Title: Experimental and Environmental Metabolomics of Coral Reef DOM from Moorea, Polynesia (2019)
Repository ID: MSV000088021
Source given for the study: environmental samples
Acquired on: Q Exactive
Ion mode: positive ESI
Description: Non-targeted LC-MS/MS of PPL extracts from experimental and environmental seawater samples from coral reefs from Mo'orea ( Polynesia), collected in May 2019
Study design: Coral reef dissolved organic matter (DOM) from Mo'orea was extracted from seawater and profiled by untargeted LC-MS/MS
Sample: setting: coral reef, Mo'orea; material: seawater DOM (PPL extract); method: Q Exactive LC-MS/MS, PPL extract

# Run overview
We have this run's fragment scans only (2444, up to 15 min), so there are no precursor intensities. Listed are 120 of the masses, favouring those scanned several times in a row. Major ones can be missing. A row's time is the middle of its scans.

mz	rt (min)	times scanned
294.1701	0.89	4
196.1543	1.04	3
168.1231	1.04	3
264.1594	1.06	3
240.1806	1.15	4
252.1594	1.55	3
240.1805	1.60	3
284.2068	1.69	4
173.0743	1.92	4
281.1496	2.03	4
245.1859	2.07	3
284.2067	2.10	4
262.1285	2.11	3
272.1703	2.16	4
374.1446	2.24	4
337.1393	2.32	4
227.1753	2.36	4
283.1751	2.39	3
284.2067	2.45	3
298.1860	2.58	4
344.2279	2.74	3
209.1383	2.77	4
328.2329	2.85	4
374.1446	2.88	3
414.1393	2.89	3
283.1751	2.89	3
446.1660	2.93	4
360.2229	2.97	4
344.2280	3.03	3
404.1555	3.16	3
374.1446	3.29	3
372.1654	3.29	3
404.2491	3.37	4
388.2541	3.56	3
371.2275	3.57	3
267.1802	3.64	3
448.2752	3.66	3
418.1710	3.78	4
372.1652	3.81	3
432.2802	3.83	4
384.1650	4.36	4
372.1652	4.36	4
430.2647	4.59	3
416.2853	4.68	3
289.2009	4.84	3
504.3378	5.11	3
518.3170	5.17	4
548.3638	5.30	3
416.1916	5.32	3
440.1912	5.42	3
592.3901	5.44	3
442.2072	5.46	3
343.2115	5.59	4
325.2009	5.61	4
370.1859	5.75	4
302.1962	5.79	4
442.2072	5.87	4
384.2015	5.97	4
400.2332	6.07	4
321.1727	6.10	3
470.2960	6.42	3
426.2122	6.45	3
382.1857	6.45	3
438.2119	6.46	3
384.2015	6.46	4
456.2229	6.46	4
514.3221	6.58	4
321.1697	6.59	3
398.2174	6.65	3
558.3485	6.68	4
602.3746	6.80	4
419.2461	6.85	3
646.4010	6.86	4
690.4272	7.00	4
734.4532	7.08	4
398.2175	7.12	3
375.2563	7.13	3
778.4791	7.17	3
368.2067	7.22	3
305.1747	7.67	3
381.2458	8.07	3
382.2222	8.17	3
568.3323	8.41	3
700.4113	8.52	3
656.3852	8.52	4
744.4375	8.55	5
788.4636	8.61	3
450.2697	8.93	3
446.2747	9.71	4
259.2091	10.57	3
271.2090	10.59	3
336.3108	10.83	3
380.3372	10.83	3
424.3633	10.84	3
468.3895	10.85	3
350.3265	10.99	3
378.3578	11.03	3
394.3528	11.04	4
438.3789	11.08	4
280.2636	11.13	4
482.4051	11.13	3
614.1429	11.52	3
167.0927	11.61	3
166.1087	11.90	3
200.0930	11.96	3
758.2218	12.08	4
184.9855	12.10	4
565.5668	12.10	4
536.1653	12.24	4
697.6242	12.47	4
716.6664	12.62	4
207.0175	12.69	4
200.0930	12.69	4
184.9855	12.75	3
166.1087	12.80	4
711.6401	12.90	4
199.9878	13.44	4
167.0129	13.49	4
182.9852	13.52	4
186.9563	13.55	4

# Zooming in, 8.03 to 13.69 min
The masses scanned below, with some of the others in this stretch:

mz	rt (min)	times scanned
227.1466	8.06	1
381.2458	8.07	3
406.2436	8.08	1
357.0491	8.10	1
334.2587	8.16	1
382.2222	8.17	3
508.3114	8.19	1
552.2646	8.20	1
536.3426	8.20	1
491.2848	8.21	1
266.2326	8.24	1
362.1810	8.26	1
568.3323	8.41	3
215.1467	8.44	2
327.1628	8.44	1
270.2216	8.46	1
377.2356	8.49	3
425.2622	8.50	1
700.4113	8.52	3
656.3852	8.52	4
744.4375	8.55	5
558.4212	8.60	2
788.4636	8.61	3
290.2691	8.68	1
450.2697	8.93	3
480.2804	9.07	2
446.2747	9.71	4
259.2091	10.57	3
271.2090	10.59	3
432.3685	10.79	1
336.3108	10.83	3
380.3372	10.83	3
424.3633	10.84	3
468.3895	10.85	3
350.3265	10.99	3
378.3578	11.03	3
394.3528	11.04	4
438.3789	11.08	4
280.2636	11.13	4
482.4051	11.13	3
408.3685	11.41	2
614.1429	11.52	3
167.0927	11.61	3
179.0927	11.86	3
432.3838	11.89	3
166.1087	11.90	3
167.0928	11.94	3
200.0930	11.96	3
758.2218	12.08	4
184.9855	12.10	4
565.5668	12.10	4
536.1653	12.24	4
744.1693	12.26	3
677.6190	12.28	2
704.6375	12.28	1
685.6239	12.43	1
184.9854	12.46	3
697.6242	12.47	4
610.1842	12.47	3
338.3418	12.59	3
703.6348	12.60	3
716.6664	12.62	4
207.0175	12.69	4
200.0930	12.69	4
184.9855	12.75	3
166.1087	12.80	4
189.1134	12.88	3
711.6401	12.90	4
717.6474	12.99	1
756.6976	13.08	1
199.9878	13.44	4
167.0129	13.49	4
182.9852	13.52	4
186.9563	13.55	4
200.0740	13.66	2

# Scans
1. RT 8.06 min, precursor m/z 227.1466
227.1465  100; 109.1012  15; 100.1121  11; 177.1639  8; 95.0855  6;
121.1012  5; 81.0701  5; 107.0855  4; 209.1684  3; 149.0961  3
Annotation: Ion C13H23OS+, likely [M+H]+ of C13H22OS; structure open. A better scan would help confirm this.
Fragment ions: 227.1465 C13H23OS+ (precursor) | 177.1639 C13H21+ loss of H2OS | 149.0961 C10H13O+ | 121.1012 C9H13+ | 109.1012 C8H13+ | 107.0855 C8H11+ | 95.0855 C7H11+ | 81.0701 C6H9+

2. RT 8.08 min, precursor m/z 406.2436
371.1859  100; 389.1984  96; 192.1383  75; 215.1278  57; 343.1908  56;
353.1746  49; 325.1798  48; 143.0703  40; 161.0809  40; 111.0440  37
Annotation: Composition C19H36NO8+; not identified further. A better scan would help confirm this.
Fragment ions: 215.1278 C11H19O4+ | 192.1383 C12H18NO+ | 161.0809 C7H13O4+ | 143.0703 C7H11O3+ | 111.0440 C6H7O2+

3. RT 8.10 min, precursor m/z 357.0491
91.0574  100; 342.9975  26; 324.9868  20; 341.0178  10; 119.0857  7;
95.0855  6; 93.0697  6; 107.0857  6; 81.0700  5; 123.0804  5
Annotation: Low-mass fragments fit 123.0804 C8H11O+, 119.0857 C9H11+, 107.0857 C8H11+, 95.0855 C7H11+, 93.0697 C7H9+, 81.0700 C6H9+. Formula candidates: C15H18ClN2O2S2+, score 0.13. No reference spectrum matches.

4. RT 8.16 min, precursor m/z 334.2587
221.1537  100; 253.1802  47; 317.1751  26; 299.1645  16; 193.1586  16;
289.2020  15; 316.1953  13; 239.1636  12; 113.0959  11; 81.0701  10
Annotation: Ion C17H36NO5+, likely [M+NH4]+ of C17H32O5; structure open.
Fragment ions: 289.2020 C15H29O5+ loss of C2H7N | 253.1802 C15H25O3+ | 239.1636 C14H23O3+ | 221.1537 C14H21O2+ | 113.0959 C7H13O+ | 81.0701 C6H9+

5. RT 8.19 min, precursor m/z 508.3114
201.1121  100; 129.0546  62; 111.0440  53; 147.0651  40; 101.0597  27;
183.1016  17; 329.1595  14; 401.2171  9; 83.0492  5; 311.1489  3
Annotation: [M+NH4]+ of C24H42O10, probably O=C(CCCCC(=O)OCCCCOC(=O)CCCCC(=O)OCCCCO)OCCCCO. Class: Carboxylic acids and derivatives.
Possible structures for C24H42O10 [M+NH4]+ (probability): O=C(CCCCC(=O)OCCCCOC(=O)CCCCC(=O)OCCCCO)OCCCCO, p=78% | something else, p=22%
Fragment ions: 201.1121 C10H17O4+ from *C(=O)CCCCC(=O)OCCCCO | 183.1016 C10H15O3+ | 147.0651 C6H11O4+ | 129.0546 C6H9O3+ | 111.0440 C6H7O2+ | 101.0597 C5H9O2+ | 83.0492 C5H7O+

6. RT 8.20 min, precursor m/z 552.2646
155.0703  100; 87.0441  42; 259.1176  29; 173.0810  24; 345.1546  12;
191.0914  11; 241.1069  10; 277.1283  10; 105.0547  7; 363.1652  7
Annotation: [M+NH4]+ of C24H38O13, probably CC(O)CC(=O)OC(C)CC(=O)OC(C)CC(=O)OC(C)CC(=O)OC(C)CC(=O)OC(C)CC(=O)O. Class: Carboxylic acids and derivatives.
Possible structures for C24H38O13 [M+NH4]+ (probability): CC(O)CC(=O)OC(C)CC(=O)OC(C)CC(=O)OC(C)CC(=O)OC(C)CC(=O)OC(C)CC(=O)O, p=76% | something else, p=24%
Fragment ions: 363.1652 C16H27O9+ | 345.1546 C16H25O8+ | 277.1283 C12H21O7+ | 259.1176 C12H19O6+ | 241.1069 C12H17O5+ | 191.0914 C8H15O5+ | 173.0810 C8H13O4+ | 155.0703 C8H11O3+ | 105.0547 C4H9O3+ | 87.0441 C4H7O2+

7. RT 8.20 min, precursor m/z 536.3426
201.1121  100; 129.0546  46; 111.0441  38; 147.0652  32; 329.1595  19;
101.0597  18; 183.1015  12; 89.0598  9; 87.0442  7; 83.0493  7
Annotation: Ion C26H50NO10+, likely [M+NH4]+ of C26H46O10; structure open.
Fragment ions: 201.1121 C10H17O4+ | 183.1015 C10H15O3+ | 147.0652 C6H11O4+ | 129.0546 C6H9O3+ | 111.0441 C6H7O2+ | 101.0597 C5H9O2+ | 89.0598 C4H9O2+ | 87.0442 C4H7O2+ | 83.0493 C5H7O+

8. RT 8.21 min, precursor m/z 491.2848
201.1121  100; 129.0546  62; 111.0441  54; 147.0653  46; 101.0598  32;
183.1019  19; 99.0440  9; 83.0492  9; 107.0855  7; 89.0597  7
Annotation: Appears at about the same time as scan 5, and together they fit one molecule, C24H42O10, as [M+NH4]+ there and [M+H]+ here. Tentatively O=C(CCCCC(=O)OCCCCOC(=O)CCCCC(=O)OCCCCO)OCCCCO (C24H42O10, [M+H]+). Class: Carboxylic acids and derivatives.
Possible structures for C24H42O10 [M+H]+ (probability): O=C(CCCCC(=O)OCCCCOC(=O)CCCCC(=O)OCCCCO)OCCCCO, p=69% | something else, p=31%
Fragment ions: 201.1121 C10H17O4+ | 183.1019 C10H15O3+ | 147.0653 C6H11O4+ | 129.0546 C6H9O3+ | 111.0441 C6H7O2+ | 107.0855 C8H11+ | 101.0598 C5H9O2+ | 99.0440 C5H7O2+ | 89.0597 C4H9O2+ | 83.0492 C5H7O+

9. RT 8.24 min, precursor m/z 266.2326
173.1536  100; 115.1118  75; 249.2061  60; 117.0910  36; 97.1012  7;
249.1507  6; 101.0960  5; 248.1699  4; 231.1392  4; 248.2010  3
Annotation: Tentatively Tri(propylene glycol) butyl ether, CCCCOCC(C)OCC(C)OCC(C)O (C13H28O4, [M+NH4]+). Class: Organooxygen compounds.
Possible structures for C13H28O4 [M+NH4]+ (probability): Tri(propylene glycol) butyl ether, CCCCOCC(C)OCC(C)OCC(C)O, p=70% | 3-[3-(3-butoxypropoxy)propoxy]propan-1-ol, CCCCOCCCOCCCOCCCO, p=8% | something else, p=22%
Fragment ions: 249.2061 C13H29O4+ loss of NH3 | 173.1536 C10H21O2+ | 117.0910 C6H13O2+ | 115.1118 C7H15O+ | 101.0960 C6H13O+ | 97.1012 C7H13+

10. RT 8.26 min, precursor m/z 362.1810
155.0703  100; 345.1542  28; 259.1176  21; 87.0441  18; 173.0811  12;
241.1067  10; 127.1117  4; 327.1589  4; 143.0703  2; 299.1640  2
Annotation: Tentatively CC1CC(=O)OC(C)CC(=O)OC(C)CC(=O)OC(C)CC(=O)O1 (C16H24O8, [M+NH4]+).
Possible structures for C16H24O8 [M+NH4]+ (probability): CC1CC(=O)OC(C)CC(=O)OC(C)CC(=O)OC(C)CC(=O)O1, p=53% | something else, p=47%
Fragment ions: 345.1542 C16H25O8+ loss of NH3 | 259.1176 C12H19O6+ | 241.1067 C12H17O5+ | 173.0811 C8H13O4+ | 155.0703 C8H11O3+ | 127.1117 C8H15O+ | 87.0441 C4H7O2+

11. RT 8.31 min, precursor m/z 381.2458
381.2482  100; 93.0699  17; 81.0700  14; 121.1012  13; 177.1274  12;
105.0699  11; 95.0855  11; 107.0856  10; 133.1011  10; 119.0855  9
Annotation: Formula candidates: C22H37O3S+, score 0.58. Assuming C22H37O3S+: peaks explained: 177.1274 C12H17O+, 133.1011 C10H13+, 121.1012 C9H13+, 119.0855 C9H11+, 107.0856 C8H11+, 105.0699 C8H9+, 95.0855 C7H11+, 93.0699 C7H9+, 81.0700 C6H9+. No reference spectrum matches.

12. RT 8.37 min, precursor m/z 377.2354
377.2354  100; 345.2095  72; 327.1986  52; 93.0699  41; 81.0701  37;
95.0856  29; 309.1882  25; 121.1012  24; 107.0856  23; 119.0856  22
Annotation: Neutral losses: CH4O to 345.2095. Formula candidates: C19H37O5S+, score 0.57. If right, neutral C19H36O5S, [M+H]+. Assuming C19H37O5S+: assigned product ions: 345.2095 C18H33O4S+, 327.1986 C18H31O3S+, 309.1882 C18H29O2S+, 121.1012 C9H13+, 119.0856 C9H11+, 107.0856 C8H11+, 95.0856 C7H11+, 93.0699 C7H9+, 81.0701 C6H9+. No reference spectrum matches.

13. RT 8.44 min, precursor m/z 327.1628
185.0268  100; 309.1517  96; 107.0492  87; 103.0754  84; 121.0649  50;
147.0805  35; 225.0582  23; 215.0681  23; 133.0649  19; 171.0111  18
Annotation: Best ion formula, uncertain: C17H27O4S+.
Fragment ions: 309.1517 C17H25O3S+ loss of H2O | 225.0582 C11H13O3S+ | 185.0268 C8H9O3S+ | 171.0111 C7H7O3S+ | 147.0805 C10H11O+ | 133.0649 C9H9O+ | 121.0649 C8H9O+ | 107.0492 C7H7O+ | 103.0754 C5H11O2+

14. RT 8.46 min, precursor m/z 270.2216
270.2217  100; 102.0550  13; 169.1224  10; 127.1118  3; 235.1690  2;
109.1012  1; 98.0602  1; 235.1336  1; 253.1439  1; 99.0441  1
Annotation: Low-mass fragments fit 109.1012 C8H13+. No confident formula. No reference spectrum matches.

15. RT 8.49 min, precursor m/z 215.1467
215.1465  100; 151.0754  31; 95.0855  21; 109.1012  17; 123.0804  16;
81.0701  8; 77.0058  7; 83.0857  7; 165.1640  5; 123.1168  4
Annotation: Ion C12H23OS+, likely [M+H]+ of C12H22OS; structure open.
Fragment ions: 215.1465 C12H23OS+ (precursor) | 165.1640 C12H21+ loss of H2OS | 123.1168 C9H15+ loss of C3H8OS | 123.0804 C8H11O+ | 109.1012 C8H13+ | 95.0855 C7H11+ | 83.0857 C6H11+ | 81.0701 C6H9+ | 77.0058 C2H5OS+

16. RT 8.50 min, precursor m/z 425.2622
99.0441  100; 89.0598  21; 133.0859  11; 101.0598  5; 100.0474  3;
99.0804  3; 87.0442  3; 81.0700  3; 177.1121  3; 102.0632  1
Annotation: Best ion formula, uncertain: C20H38N2NaO6+. This ion alone may not settle the call.
Fragment ions: 133.0859 C6H13O3+ | 101.0598 C5H9O2+ | 99.0441 C5H7O2+ | 89.0598 C4H9O2+

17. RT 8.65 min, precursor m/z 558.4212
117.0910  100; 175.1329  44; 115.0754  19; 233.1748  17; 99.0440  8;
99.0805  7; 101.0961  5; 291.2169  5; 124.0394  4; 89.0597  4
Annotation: Tentatively PPG (9), CC(O)COC(C)COC(C)COC(C)COC(C)COC(C)COC(C)COC(C)COC(C)CO (C27H56O10, [M+NH4]+). Class: Organooxygen compounds.
Possible structures for C27H56O10 [M+NH4]+ (probability): PPG (9), CC(O)COC(C)COC(C)COC(C)COC(C)COC(C)COC(C)COC(C)COC(C)CO, p=65% | something else, p=35%
Fragment ions: 291.2169 C15H31O5+ | 233.1748 C12H25O4+ | 175.1329 C9H19O3+ | 117.0910 C6H13O2+ | 115.0754 C6H11O2+ | 101.0961 C6H13O+ | 99.0805 C6H11O+ | 99.0440 C5H7O2+ | 89.0597 C4H9O2+

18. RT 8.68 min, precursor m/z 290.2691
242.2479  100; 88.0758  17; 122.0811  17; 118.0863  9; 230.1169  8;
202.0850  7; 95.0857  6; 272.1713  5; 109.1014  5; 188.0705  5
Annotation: Ion C16H36NO3+, likely [M+H]+ of C16H35NO3; structure open.
Possible structures for C16H35NO3 [M+H]+ (probability): N,N-bis(2-hydroxyethyl)dodecan-1-amine oxide, CCCCCCCCCCCC[N+]([O-])(CCO)CCO, p=46% | something else, p=54%
Fragment ions: 242.2479 C15H32NO+ loss of CH4O2 | 122.0811 C4H12NO3+ | 118.0863 C5H12NO2+ | 109.1014 C8H13+ | 95.0857 C7H11+ | 88.0758 C4H10NO+

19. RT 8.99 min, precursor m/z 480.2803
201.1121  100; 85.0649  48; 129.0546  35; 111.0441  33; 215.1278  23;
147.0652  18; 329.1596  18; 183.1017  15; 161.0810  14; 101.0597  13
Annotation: [M+NH4]+ of C22H38O10; a weak lead is O=C(CCCCC(=O)OCCCCOC(=O)CCC(=O)OCCCCO)OCCCCO or something close to it.
Fragment ions: 215.1278 C11H19O4+ | 201.1121 C10H17O4+ | 183.1017 C10H15O3+ | 161.0810 C7H13O4+ | 147.0652 C6H11O4+ | 129.0546 C6H9O3+ | 111.0441 C6H7O2+ | 101.0597 C5H9O2+ | 85.0649 C5H9O+

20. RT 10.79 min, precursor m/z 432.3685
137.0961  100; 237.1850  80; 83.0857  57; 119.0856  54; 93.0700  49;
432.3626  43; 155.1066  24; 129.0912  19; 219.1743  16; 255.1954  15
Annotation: Best ion formula, uncertain: C24H50NO5+. This ion alone may not settle the call.
Fragment ions: 237.1850 C15H25O2+ | 219.1743 C15H23O+ | 155.1066 C9H15O2+ | 137.0961 C9H13O+ | 129.0912 C7H13O2+ | 119.0856 C9H11+ | 93.0700 C7H9+ | 83.0857 C6H11+

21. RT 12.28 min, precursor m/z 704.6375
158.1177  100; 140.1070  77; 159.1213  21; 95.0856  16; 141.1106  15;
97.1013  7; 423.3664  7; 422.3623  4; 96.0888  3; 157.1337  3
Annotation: Formula candidates: C45H86NO2S+, score 0.63. Assuming C45H86NO2S+: peaks explained: 423.3664 C27H51OS+, 158.1177 C8H16NO2+, 97.1013 C7H13+, 95.0856 C7H11+. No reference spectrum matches.

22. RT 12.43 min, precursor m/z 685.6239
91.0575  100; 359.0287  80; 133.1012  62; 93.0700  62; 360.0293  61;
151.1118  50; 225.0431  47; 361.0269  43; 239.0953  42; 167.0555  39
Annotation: Low-mass fragments fit 151.1118 C10H15O+, 133.1012 C10H13+, 93.0700 C7H9+. No confident formula. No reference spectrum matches.

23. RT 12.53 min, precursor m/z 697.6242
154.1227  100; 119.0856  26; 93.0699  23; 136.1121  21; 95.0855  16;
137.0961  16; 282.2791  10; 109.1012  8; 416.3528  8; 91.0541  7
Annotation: Formula candidates: C45H81N2O3+, score 0.66. If right, neutral C45H80N2O3, [M+H]+. Assuming C45H81N2O3+: assigned ions: 416.3528 C27H46NO2+, 282.2791 C18H36NO+, 154.1227 C9H16NO+, 137.0961 C9H13O+, 136.1121 C9H14N+, 119.0856 C9H11+, 109.1012 C8H13+, 95.0855 C7H11+, 93.0699 C7H9+, 91.0541 C7H7+. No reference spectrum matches.

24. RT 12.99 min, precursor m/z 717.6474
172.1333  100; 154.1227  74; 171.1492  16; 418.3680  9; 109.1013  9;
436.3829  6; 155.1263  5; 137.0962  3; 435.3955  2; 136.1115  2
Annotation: Low-mass fragments fit 172.1333 C9H18NO2+, 171.1492 C9H19N2O+, 154.1227 C9H16NO+, 109.1013 C8H13+. No confident formula. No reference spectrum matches.

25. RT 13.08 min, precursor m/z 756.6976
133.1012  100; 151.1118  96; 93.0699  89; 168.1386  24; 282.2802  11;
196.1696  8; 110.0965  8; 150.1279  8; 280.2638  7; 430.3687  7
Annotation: Low-mass fragments fit 168.1386 C10H18NO+, 151.1118 C10H15O+, 150.1279 C10H16N+, 133.1012 C10H13+, 110.0965 C7H12N+, 93.0699 C7H9+. Formula candidates: C48H90N3O3+, score 0.29. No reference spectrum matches.

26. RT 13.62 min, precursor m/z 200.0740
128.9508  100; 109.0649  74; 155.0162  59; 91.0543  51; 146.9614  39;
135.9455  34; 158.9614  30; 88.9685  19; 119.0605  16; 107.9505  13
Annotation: Composition C9H14NO2S+; not identified further. Some main peaks are unassigned, so the spectrum may be mixed.

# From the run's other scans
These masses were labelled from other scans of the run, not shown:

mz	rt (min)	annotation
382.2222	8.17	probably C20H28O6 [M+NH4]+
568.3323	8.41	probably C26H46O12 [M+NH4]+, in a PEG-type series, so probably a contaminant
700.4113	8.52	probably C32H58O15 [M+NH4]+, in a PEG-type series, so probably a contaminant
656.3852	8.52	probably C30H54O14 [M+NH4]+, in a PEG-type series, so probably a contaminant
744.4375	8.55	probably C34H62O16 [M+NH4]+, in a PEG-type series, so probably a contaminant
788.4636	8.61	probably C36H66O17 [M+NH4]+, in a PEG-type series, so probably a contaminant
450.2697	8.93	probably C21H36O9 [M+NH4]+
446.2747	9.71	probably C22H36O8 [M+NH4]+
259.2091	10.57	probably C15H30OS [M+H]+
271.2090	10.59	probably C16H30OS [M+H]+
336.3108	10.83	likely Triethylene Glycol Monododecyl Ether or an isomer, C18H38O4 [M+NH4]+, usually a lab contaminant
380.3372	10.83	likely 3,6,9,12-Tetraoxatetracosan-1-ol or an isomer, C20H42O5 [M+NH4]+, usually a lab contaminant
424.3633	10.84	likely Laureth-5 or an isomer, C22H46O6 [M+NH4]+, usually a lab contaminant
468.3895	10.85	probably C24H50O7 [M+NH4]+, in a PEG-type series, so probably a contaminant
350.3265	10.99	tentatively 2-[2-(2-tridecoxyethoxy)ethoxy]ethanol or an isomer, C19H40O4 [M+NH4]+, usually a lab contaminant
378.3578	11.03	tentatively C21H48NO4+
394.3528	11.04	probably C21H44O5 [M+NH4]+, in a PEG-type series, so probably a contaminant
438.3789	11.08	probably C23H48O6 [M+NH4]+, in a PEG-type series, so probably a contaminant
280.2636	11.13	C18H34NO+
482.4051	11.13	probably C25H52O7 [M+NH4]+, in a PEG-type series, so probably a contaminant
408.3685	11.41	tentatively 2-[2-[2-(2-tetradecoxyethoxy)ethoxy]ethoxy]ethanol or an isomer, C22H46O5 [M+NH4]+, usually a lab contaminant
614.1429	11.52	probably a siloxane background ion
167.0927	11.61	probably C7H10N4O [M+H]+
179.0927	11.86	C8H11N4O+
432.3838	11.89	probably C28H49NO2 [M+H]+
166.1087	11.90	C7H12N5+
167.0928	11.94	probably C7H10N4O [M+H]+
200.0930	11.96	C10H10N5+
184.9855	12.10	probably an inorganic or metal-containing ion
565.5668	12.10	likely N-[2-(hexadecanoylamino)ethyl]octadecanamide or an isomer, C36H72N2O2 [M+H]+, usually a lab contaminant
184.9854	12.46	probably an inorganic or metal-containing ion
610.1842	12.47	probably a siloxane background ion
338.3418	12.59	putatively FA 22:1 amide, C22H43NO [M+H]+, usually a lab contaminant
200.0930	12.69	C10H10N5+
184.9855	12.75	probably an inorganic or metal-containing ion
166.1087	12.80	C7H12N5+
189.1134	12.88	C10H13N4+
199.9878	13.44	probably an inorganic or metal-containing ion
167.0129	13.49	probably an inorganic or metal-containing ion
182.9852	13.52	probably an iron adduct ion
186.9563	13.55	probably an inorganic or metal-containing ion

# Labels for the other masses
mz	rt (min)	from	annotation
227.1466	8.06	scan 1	probably C13H22OS [M+H]+
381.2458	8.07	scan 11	not assigned
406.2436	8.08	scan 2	probably C19H36NO8+
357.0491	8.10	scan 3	not assigned
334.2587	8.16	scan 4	probably C17H32O5 [M+NH4]+
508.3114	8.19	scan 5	likely O=C(CCCCC(=O)OCCCCOC(=O)CCCCC(=O)OCCCCO)OCCCCO, C24H42O10 [M+NH4]+, usually a lab contaminant
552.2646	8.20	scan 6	likely CC(O)CC(=O)OC(C)CC(=O)OC(C)CC(=O)OC(C)CC(=O)OC(C)CC(=O)OC(C)CC(=O)O, C24H38O13 [M+NH4]+, usually a lab contaminant
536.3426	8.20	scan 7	probably C26H46O10 [M+NH4]+
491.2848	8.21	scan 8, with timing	probably [M+H]+ of the molecule that gives 508.3114 (C24H42O10), usually a lab contaminant
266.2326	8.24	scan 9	tentatively Tri(propylene glycol) butyl ether, C13H28O4 [M+NH4]+, usually a lab contaminant
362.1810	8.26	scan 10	tentatively CC1CC(=O)OC(C)CC(=O)OC(C)CC(=O)OC(C)CC(=O)O1, C16H24O8 [M+NH4]+
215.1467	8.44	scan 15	probably C12H22OS [M+H]+
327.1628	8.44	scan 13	tentatively C17H27O4S+
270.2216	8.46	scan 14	not assigned
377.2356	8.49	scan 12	not assigned
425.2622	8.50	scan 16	tentatively C20H38N2NaO6+
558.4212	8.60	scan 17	tentatively PPG (9), C27H56O10 [M+NH4]+, usually a lab contaminant
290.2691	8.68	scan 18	probably C16H35NO3 [M+H]+
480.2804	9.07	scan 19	tentatively O=C(CCCCC(=O)OCCCCOC(=O)CCC(=O)OCCCCO)OCCCCO or an isomer, C22H38O10 [M+NH4]+, usually a lab contaminant
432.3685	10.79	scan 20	tentatively C24H50NO5+
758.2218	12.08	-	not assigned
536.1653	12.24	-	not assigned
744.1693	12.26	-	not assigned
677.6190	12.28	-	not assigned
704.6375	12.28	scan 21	not assigned
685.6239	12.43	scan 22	not assigned
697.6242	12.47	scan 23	not assigned
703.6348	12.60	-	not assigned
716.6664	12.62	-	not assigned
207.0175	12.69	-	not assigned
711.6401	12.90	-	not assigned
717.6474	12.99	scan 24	not assigned
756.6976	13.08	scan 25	not assigned
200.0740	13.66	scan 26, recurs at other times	probably C9H14NO2S+ (the spectrum may be mixed) (perhaps background, or a peak's tail)

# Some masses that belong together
- At 8.19 min, 2 masses probably come from one molecule, likely O=C(CCCCC(=O)OCCCCOC(=O)CCCCC(=O)OCCCCO)OCCCCO (C24H42O10), usually a lab contaminant: 508.3114 [M+NH4]+ and 491.2848 [M+H]+.